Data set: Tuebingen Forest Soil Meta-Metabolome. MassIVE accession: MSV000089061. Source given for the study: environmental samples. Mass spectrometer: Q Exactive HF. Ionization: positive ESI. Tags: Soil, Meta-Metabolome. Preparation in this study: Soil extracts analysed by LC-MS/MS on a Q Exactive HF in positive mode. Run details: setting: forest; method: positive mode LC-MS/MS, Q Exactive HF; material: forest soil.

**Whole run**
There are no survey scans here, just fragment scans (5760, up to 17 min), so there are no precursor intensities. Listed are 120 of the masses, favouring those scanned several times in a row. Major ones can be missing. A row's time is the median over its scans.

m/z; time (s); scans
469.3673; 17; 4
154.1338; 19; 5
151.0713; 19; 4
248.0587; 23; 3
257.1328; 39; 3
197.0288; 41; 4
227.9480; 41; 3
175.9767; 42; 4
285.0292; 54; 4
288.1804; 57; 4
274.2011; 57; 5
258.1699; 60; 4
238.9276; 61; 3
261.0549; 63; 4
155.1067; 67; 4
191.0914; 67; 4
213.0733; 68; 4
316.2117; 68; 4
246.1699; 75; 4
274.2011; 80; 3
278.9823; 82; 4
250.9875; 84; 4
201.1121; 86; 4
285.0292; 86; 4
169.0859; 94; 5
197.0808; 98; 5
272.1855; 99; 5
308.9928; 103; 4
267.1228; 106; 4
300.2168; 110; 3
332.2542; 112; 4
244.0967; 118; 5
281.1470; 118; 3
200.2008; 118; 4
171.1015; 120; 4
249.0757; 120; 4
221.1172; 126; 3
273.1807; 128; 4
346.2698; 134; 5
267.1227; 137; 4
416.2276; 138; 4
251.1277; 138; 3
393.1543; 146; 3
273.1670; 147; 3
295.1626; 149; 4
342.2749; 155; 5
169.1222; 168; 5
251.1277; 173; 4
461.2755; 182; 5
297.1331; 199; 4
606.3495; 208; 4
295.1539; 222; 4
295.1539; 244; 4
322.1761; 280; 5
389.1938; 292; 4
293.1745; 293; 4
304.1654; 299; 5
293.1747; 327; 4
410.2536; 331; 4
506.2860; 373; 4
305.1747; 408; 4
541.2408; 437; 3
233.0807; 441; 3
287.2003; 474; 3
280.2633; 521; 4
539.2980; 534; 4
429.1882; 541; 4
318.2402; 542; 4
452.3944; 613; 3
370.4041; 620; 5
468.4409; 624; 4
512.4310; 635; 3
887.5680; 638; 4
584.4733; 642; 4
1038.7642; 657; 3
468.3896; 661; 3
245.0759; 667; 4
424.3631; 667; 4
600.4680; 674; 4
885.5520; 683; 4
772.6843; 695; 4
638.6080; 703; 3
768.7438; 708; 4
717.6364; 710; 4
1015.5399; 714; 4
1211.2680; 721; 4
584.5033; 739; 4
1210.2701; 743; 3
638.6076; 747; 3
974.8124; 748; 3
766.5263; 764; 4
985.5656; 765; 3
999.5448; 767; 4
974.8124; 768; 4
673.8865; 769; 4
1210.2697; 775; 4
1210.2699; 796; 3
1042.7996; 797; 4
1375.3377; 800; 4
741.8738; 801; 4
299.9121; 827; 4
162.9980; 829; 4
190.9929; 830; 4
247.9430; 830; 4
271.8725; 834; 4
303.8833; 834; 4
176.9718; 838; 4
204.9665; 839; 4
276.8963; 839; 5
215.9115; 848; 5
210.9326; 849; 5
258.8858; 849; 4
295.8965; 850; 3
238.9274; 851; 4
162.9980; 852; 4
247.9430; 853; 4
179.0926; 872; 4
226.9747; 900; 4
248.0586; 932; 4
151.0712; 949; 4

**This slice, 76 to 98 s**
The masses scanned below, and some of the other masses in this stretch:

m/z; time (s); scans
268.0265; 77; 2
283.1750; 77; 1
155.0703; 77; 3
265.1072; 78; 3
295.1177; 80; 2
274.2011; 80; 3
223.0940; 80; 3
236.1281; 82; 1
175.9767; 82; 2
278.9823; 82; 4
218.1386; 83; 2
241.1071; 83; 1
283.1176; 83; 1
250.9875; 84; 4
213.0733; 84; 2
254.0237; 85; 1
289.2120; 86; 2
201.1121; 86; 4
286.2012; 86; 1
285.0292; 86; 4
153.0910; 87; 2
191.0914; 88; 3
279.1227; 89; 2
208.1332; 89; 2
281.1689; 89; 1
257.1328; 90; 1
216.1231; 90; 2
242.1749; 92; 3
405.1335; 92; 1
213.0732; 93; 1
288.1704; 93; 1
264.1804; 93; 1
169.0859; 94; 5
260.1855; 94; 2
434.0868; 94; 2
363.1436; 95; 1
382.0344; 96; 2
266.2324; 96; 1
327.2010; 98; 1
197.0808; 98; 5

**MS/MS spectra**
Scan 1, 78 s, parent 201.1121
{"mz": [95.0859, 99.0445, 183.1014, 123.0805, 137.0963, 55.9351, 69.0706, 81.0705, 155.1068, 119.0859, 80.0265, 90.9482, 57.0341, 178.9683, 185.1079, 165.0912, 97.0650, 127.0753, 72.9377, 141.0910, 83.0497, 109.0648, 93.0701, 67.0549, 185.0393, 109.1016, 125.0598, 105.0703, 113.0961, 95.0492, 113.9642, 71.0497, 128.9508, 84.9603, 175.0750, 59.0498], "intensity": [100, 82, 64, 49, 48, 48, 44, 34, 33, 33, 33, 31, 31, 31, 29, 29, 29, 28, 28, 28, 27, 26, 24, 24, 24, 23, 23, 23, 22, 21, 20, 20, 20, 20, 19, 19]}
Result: Ion formula C10H17O4+; adduct and structure open.
Annotated peaks:
  57.0341 C3H5O+
  59.0498 C3H7O+
  67.0549 C5H7+
  69.0706 C5H9+
  71.0497 C4H7O+
  80.0265 C5H4O+•
  81.0705 C6H9+
  83.0497 C5H7O+
  93.0701 C7H9+
  95.0492 C6H7O+
  95.0859 C7H11+
  97.0650 C6H9O+
  99.0445 C5H7O2+
  105.0703 C8H9+
  109.0648 C7H9O+
  109.1016 C8H13+
  113.0961 C7H13O+
  119.0859 C9H11+
  125.0598 C7H9O2+
  127.0753 C7H11O2+
  137.0963 C9H13O+
  141.0910 C8H13O2+
  155.1068 C9H15O2+
  165.0912 C10H13O2+
  183.1014 C10H15O3+

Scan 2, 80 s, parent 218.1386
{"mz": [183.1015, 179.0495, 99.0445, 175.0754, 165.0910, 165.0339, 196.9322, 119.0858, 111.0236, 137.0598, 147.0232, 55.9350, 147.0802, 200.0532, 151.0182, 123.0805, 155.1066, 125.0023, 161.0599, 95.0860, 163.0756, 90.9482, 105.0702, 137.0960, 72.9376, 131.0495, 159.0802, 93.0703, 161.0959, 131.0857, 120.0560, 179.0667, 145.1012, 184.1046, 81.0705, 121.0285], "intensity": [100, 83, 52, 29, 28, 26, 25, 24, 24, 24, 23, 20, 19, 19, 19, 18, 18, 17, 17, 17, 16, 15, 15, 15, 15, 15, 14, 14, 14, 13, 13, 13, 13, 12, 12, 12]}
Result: Ion formula C10H20NO4+; adduct and structure open. Some main peaks are unassigned, so the spectrum may be mixed.

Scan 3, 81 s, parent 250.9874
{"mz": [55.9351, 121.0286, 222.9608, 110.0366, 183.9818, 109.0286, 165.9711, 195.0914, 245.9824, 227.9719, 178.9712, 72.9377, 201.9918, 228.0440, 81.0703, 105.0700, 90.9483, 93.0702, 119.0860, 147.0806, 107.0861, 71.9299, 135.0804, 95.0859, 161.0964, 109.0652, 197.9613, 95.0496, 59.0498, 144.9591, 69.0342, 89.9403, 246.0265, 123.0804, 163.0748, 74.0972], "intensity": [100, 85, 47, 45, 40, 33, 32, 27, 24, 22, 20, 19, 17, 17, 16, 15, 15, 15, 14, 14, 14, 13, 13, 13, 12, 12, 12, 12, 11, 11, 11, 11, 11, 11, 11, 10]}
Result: Small ions: 109.0286 C6H5O2+, 95.0496 C6H7O+, 69.0342 C4H5O+. No confident formula. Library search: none.

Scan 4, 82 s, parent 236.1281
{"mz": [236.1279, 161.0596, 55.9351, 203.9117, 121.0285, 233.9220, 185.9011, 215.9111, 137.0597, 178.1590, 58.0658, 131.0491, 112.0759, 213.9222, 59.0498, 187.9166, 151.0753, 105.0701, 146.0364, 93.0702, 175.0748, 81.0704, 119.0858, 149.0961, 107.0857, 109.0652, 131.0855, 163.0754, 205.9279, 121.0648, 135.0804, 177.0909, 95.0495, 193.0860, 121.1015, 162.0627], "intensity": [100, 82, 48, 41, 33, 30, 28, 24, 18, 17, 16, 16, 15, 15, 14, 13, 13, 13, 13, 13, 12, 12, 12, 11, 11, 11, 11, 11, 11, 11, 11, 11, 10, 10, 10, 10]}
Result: Tentative composition C13H18NO3+.
Annotated peaks:
  58.0658 C3H8N+
  59.0498 C3H7O+
  81.0704 C6H9+
  93.0702 C7H9+
  95.0495 C6H7O+
  105.0701 C8H9+
  107.0857 C8H11+
  109.0652 C7H9O+
  112.0759 C6H10NO+
  119.0858 C9H11+
  121.0285 C7H5O2+
  121.0648 C8H9O+
  131.0491 C9H7O+
  137.0597 C8H9O2+
  146.0364 C9H6O2+•
  151.0753 C9H11O2+
  161.0596 C10H9O2+
  163.0754 C10H11O2+
  175.0748 C11H11O2+
  177.0909 C11H13O2+
  193.0860 C11H13O3+
  236.1279 precursor

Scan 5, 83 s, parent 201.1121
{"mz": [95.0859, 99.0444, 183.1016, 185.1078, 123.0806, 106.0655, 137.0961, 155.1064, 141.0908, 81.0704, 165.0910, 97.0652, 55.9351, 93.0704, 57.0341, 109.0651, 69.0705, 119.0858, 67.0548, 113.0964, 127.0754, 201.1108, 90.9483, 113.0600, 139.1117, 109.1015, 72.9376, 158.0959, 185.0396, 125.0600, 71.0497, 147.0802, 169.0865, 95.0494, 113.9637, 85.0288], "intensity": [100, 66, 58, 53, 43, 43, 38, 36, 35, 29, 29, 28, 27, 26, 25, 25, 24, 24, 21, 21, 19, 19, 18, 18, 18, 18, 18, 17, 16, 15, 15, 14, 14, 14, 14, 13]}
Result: Ion formula C10H17O4+; adduct and structure open.
Annotated peaks:
  57.0341 C3H5O+
  67.0548 C5H7+
  69.0705 C5H9+
  71.0497 C4H7O+
  81.0704 C6H9+
  85.0288 C4H5O2+
  93.0704 C7H9+
  95.0494 C6H7O+
  95.0859 C7H11+
  97.0652 C6H9O+
  99.0444 C5H7O2+
  109.0651 C7H9O+
  109.1015 C8H13+
  113.0600 C6H9O2+
  113.0964 C7H13O+
  119.0858 C9H11+
  125.0600 C7H9O2+
  127.0754 C7H11O2+
  137.0961 C9H13O+
  139.1117 C9H15O+
  141.0908 C8H13O2+
  155.1064 C9H15O2+
  165.0910 C10H13O2+
  169.0865 C9H13O3+
  183.1016 C10H15O3+
  201.1108 precursor

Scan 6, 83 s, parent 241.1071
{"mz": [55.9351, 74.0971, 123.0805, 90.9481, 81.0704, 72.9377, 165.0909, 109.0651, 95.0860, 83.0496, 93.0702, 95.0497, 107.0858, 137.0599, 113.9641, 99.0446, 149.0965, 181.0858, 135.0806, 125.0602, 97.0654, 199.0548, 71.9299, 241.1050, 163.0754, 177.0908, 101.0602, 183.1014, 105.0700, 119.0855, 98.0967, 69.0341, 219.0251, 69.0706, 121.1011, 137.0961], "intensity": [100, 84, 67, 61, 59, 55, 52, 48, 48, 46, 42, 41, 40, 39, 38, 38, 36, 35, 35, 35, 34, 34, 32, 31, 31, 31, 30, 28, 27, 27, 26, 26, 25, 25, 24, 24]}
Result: Tentative composition C12H17O5+.
Annotated peaks:
  69.0341 C4H5O+
  69.0706 C5H9+
  81.0704 C6H9+
  83.0496 C5H7O+
  93.0702 C7H9+
  95.0497 C6H7O+
  95.0860 C7H11+
  97.0654 C6H9O+
  99.0446 C5H7O2+
  101.0602 C5H9O2+
  105.0700 C8H9+
  107.0858 C8H11+
  109.0651 C7H9O+
  119.0855 C9H11+
  125.0602 C7H9O2+
  137.0599 C8H9O2+
  137.0961 C9H13O+
  163.0754 C10H11O2+
  165.0909 C10H13O2+
  177.0908 C11H13O2+
  181.0858 C10H13O3+
  183.1014 C10H15O3+
  241.1050 precursor
Ranked candidates for C12H16O5 [M+H]+:
  COC1C2OC(=O)C3CC(CC2OC(C)=O)C31: 0.07
  CC(=O)OCC12COC(=O)C1(C)C1CCC2O1: 0.07
  CC(=O)OCC12CCC(O1)C1(C)C(=O)OCC21: 0.03
  other: 0.83

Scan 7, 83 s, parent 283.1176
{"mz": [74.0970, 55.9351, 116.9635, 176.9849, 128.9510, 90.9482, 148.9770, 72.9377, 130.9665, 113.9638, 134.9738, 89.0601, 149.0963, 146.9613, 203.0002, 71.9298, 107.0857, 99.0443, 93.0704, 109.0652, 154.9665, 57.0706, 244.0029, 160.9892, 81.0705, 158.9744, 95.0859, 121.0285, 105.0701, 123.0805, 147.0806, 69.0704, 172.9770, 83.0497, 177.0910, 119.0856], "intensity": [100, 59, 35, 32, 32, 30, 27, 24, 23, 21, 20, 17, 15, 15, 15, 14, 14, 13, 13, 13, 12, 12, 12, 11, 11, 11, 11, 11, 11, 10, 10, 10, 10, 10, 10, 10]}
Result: Tentative composition C14H19O6+. This spectrum alone may not be enough to confirm it. Some main peaks are unassigned, so the spectrum may be mixed.

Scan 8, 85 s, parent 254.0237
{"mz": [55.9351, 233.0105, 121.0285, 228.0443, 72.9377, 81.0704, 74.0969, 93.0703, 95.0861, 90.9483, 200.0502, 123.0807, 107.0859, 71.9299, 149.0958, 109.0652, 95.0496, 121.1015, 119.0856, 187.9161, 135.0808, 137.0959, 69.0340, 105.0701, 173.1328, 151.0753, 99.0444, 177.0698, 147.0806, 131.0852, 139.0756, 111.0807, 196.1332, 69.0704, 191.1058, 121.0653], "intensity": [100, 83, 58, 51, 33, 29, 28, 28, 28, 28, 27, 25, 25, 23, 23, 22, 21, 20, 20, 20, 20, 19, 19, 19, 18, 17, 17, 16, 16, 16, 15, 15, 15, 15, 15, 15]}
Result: Probably not a sample metabolite as such: iron adduct ion, FeC11H13NONa+. A better scan would help confirm this.

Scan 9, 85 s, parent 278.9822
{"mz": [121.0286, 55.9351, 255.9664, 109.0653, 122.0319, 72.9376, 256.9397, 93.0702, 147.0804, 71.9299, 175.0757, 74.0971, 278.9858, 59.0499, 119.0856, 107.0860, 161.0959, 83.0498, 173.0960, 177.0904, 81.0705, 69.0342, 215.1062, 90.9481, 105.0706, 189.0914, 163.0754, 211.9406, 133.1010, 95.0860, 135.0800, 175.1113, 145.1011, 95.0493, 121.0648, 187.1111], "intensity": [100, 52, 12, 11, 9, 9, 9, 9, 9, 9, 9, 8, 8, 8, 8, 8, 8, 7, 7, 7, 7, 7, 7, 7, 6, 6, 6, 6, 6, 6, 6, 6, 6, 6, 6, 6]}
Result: Reads as inorganic or metal-containing ion. A better scan would help confirm this.

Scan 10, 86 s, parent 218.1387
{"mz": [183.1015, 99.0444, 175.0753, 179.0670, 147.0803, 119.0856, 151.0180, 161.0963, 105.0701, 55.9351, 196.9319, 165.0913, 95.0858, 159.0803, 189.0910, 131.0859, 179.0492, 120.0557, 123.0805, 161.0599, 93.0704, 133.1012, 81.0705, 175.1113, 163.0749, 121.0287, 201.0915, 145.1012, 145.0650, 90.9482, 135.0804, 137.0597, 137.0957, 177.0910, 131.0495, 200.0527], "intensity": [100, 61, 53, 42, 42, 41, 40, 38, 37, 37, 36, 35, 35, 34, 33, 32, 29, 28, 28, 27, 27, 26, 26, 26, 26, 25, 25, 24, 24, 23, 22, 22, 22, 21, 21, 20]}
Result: Ion formula C10H20NO4+; adduct and structure open.

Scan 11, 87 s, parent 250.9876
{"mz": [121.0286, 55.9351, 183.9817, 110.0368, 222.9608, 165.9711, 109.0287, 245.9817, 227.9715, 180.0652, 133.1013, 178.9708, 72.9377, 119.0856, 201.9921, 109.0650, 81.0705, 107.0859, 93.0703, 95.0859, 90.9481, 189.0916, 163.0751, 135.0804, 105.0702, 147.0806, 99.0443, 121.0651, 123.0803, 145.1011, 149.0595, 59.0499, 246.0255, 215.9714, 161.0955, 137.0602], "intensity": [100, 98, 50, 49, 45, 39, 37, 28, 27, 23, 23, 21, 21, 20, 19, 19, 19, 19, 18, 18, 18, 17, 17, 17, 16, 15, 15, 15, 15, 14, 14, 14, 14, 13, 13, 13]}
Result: Small ions: 109.0287 C6H5O2+, 99.0443 C5H7O2+. No confident formula. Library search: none.

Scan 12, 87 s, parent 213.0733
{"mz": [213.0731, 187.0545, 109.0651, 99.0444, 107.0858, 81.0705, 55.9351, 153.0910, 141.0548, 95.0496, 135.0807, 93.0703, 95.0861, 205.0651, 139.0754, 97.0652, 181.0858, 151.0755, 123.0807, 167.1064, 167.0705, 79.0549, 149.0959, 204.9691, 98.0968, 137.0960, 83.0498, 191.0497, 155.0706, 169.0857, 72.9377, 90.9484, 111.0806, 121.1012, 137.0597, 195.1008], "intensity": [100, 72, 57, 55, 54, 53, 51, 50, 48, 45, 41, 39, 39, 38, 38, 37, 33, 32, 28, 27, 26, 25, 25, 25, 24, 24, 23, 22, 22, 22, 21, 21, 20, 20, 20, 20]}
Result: Tentative composition C8H14NaO5+. Another ion of the same compound would help confirm this.
Annotated peaks:
  79.0549 C6H7+
  81.0705 C6H9+
  83.0498 C5H7O+
  93.0703 C7H9+
  95.0496 C6H7O+
  95.0861 C7H11+
  97.0652 C6H9O+
  99.0444 C5H7O2+
  109.0651 C7H9O+
  111.0806 C7H11O+
  137.0597 C8H9O2+
  139.0754 C8H11O2+
  141.0548 C7H9O3+
  155.0706 C8H11O3+
  213.0731 precursor

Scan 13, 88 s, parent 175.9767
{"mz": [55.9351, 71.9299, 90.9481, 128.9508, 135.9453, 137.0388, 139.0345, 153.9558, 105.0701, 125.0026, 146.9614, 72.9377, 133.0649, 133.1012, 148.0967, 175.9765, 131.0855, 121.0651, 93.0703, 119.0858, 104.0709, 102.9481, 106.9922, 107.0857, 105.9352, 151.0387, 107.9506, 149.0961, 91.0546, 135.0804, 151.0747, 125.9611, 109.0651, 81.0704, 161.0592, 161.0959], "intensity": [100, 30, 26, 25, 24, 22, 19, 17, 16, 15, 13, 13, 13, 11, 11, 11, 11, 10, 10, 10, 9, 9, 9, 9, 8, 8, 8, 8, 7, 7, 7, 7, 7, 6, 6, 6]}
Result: Reads as inorganic or metal-containing ion.

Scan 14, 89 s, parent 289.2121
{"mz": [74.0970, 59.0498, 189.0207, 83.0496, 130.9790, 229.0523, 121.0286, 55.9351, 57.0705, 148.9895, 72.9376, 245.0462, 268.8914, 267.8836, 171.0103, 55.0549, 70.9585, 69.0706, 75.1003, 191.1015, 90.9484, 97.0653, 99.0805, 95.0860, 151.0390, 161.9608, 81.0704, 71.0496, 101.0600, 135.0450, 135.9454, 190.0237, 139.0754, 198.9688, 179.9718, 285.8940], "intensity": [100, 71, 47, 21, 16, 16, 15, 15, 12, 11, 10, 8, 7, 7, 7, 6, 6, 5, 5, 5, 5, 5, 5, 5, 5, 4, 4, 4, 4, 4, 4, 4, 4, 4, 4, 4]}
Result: Likely formula C14H28N2O4 ([M+H]+, ion C14H29N2O4+).
Annotated peaks:
  55.0549 C4H7+
  57.0705 C4H9+
  59.0498 C3H7O+
  69.0706 C5H9+
  71.0496 C4H7O+
  74.0970 C4H12N+
  81.0704 C6H9+
  83.0496 C5H7O+
  95.0860 C7H11+
  97.0653 C6H9O+
  99.0805 C6H11O+
  101.0600 C5H9O2+
  121.0286 C7H5O2+
  135.0450 C8H7O2+
  139.0754 C8H11O2+
  151.0390 C8H7O3+
Ranked candidates for C14H28N2O4 [M+H]+:
  4,7,13,18-tetraoxa-1,10-diazabicyclo[8.5.5]icosane, C1COCCN2CCOCCN(CCO1)CCOCC2: 0.29
  other: 0.71

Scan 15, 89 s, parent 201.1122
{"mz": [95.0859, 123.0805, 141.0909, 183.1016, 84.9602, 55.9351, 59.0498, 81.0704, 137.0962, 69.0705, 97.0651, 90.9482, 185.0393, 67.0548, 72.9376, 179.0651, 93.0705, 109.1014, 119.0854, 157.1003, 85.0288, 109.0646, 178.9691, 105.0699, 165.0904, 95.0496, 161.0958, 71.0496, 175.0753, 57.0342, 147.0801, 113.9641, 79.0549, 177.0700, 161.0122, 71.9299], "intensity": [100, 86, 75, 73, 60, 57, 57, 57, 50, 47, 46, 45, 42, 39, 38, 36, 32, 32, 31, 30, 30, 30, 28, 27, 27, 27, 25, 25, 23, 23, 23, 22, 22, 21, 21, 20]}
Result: Ion formula C10H17O4+; adduct and structure open.
Annotated peaks:
  57.0342 C3H5O+
  59.0498 C3H7O+
  67.0548 C5H7+
  69.0705 C5H9+
  71.0496 C4H7O+
  79.0549 C6H7+
  81.0704 C6H9+
  85.0288 C4H5O2+
  93.0705 C7H9+
  95.0496 C6H7O+
  95.0859 C7H11+
  97.0651 C6H9O+
  105.0699 C8H9+
  109.0646 C7H9O+
  109.1014 C8H13+
  119.0854 C9H11+
  137.0962 C9H13O+
  141.0909 C8H13O2+
  165.0904 C10H13O2+
  183.1016 C10H15O3+

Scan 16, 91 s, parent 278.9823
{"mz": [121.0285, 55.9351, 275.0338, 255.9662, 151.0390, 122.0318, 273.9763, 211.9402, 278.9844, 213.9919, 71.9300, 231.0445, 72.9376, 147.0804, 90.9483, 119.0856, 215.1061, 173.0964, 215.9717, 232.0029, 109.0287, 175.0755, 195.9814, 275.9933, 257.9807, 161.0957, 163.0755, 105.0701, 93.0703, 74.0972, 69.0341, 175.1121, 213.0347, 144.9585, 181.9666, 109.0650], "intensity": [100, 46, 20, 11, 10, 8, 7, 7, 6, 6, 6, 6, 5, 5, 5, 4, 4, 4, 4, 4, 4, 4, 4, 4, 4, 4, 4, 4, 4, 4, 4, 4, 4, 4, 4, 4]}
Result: Reads as inorganic or metal-containing ion. A better scan would help confirm this.

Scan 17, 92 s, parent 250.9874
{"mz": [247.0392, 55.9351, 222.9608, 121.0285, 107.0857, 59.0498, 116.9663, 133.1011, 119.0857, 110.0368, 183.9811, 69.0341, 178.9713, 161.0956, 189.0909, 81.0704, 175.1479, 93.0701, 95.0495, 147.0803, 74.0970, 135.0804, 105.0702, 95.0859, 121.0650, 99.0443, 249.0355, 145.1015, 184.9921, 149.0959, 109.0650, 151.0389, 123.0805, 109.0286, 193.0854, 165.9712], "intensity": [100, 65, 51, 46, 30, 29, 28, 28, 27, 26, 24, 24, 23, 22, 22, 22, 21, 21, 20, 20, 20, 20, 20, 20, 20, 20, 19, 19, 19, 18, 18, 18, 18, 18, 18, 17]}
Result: Small ions: 109.0286 C6H5O2+, 99.0443 C5H7O2+, 95.0495 C6H7O+, 69.0341 C4H5O+. No confident formula. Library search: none.

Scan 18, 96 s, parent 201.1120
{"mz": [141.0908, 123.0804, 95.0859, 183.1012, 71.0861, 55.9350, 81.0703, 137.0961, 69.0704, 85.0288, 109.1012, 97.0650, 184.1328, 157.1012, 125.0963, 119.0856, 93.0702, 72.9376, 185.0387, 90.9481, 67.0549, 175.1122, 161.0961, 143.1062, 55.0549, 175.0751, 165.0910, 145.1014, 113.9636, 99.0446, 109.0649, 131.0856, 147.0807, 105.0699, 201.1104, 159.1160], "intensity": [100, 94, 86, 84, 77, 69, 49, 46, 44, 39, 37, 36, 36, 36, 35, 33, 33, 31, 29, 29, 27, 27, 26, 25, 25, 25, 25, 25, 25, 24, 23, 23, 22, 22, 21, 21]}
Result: Ion formula C10H17O4+; adduct and structure open.
Annotated peaks:
  55.0549 C4H7+
  67.0549 C5H7+
  69.0704 C5H9+
  71.0861 C5H11+
  81.0703 C6H9+
  85.0288 C4H5O2+
  93.0702 C7H9+
  95.0859 C7H11+
  97.0650 C6H9O+
  99.0446 C5H7O2+
  105.0699 C8H9+
  109.0649 C7H9O+
  109.1012 C8H13+
  119.0856 C9H11+
  125.0963 C8H13O+
  137.0961 C9H13O+
  141.0908 C8H13O2+
  143.1062 C8H15O2+
  165.0910 C10H13O2+
  183.1012 C10H15O3+
  201.1104 precursor

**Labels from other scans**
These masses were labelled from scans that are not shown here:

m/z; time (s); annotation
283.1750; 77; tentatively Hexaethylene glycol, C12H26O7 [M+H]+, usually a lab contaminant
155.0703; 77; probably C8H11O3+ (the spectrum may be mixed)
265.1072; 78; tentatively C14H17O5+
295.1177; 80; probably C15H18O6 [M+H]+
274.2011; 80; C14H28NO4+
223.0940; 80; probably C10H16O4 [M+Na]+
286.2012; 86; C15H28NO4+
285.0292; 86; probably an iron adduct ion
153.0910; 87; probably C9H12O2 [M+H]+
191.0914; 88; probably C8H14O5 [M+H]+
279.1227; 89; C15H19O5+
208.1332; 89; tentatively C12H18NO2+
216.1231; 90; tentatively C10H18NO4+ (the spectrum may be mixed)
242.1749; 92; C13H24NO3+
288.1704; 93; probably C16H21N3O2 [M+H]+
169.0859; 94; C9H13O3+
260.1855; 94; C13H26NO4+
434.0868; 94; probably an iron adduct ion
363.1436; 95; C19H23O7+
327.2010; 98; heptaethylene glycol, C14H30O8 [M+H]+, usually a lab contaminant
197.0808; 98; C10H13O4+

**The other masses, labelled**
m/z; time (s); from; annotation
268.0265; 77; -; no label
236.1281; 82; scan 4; tentatively C13H18NO3+
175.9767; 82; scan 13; probably an inorganic or metal-containing ion
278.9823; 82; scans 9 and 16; probably an inorganic or metal-containing ion
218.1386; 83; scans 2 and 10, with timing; probably [M+NH4]+ of the molecule that gives 223.0940 (C10H16O4)
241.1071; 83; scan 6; tentatively C12H17O5+
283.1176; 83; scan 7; tentatively C14H19O6+ (the spectrum may be mixed)
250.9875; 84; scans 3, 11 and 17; no label
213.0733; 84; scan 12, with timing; probably [M+Na]+ of the molecule that gives 191.0914 (C8H14O5)
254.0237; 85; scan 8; probably an iron adduct ion
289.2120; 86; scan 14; probably C14H28N2O4 [M+H]+
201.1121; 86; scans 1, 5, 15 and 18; C10H17O4+
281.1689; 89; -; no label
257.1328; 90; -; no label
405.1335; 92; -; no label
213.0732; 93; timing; probably [M+Na]+ of the molecule that gives 191.0914 (C8H14O5)
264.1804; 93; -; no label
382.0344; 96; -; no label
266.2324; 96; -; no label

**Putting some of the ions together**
- At 80 s, 2 masses probably come from one molecule, C10H16O4: 223.0940 [M+Na]+ and 218.1386 [M+NH4]+.
- At 88 s, 3 masses probably come from one molecule, C8H14O5: 191.0914 [M+H]+, 213.0732 [M+Na]+ and 213.0733 [M+Na]+.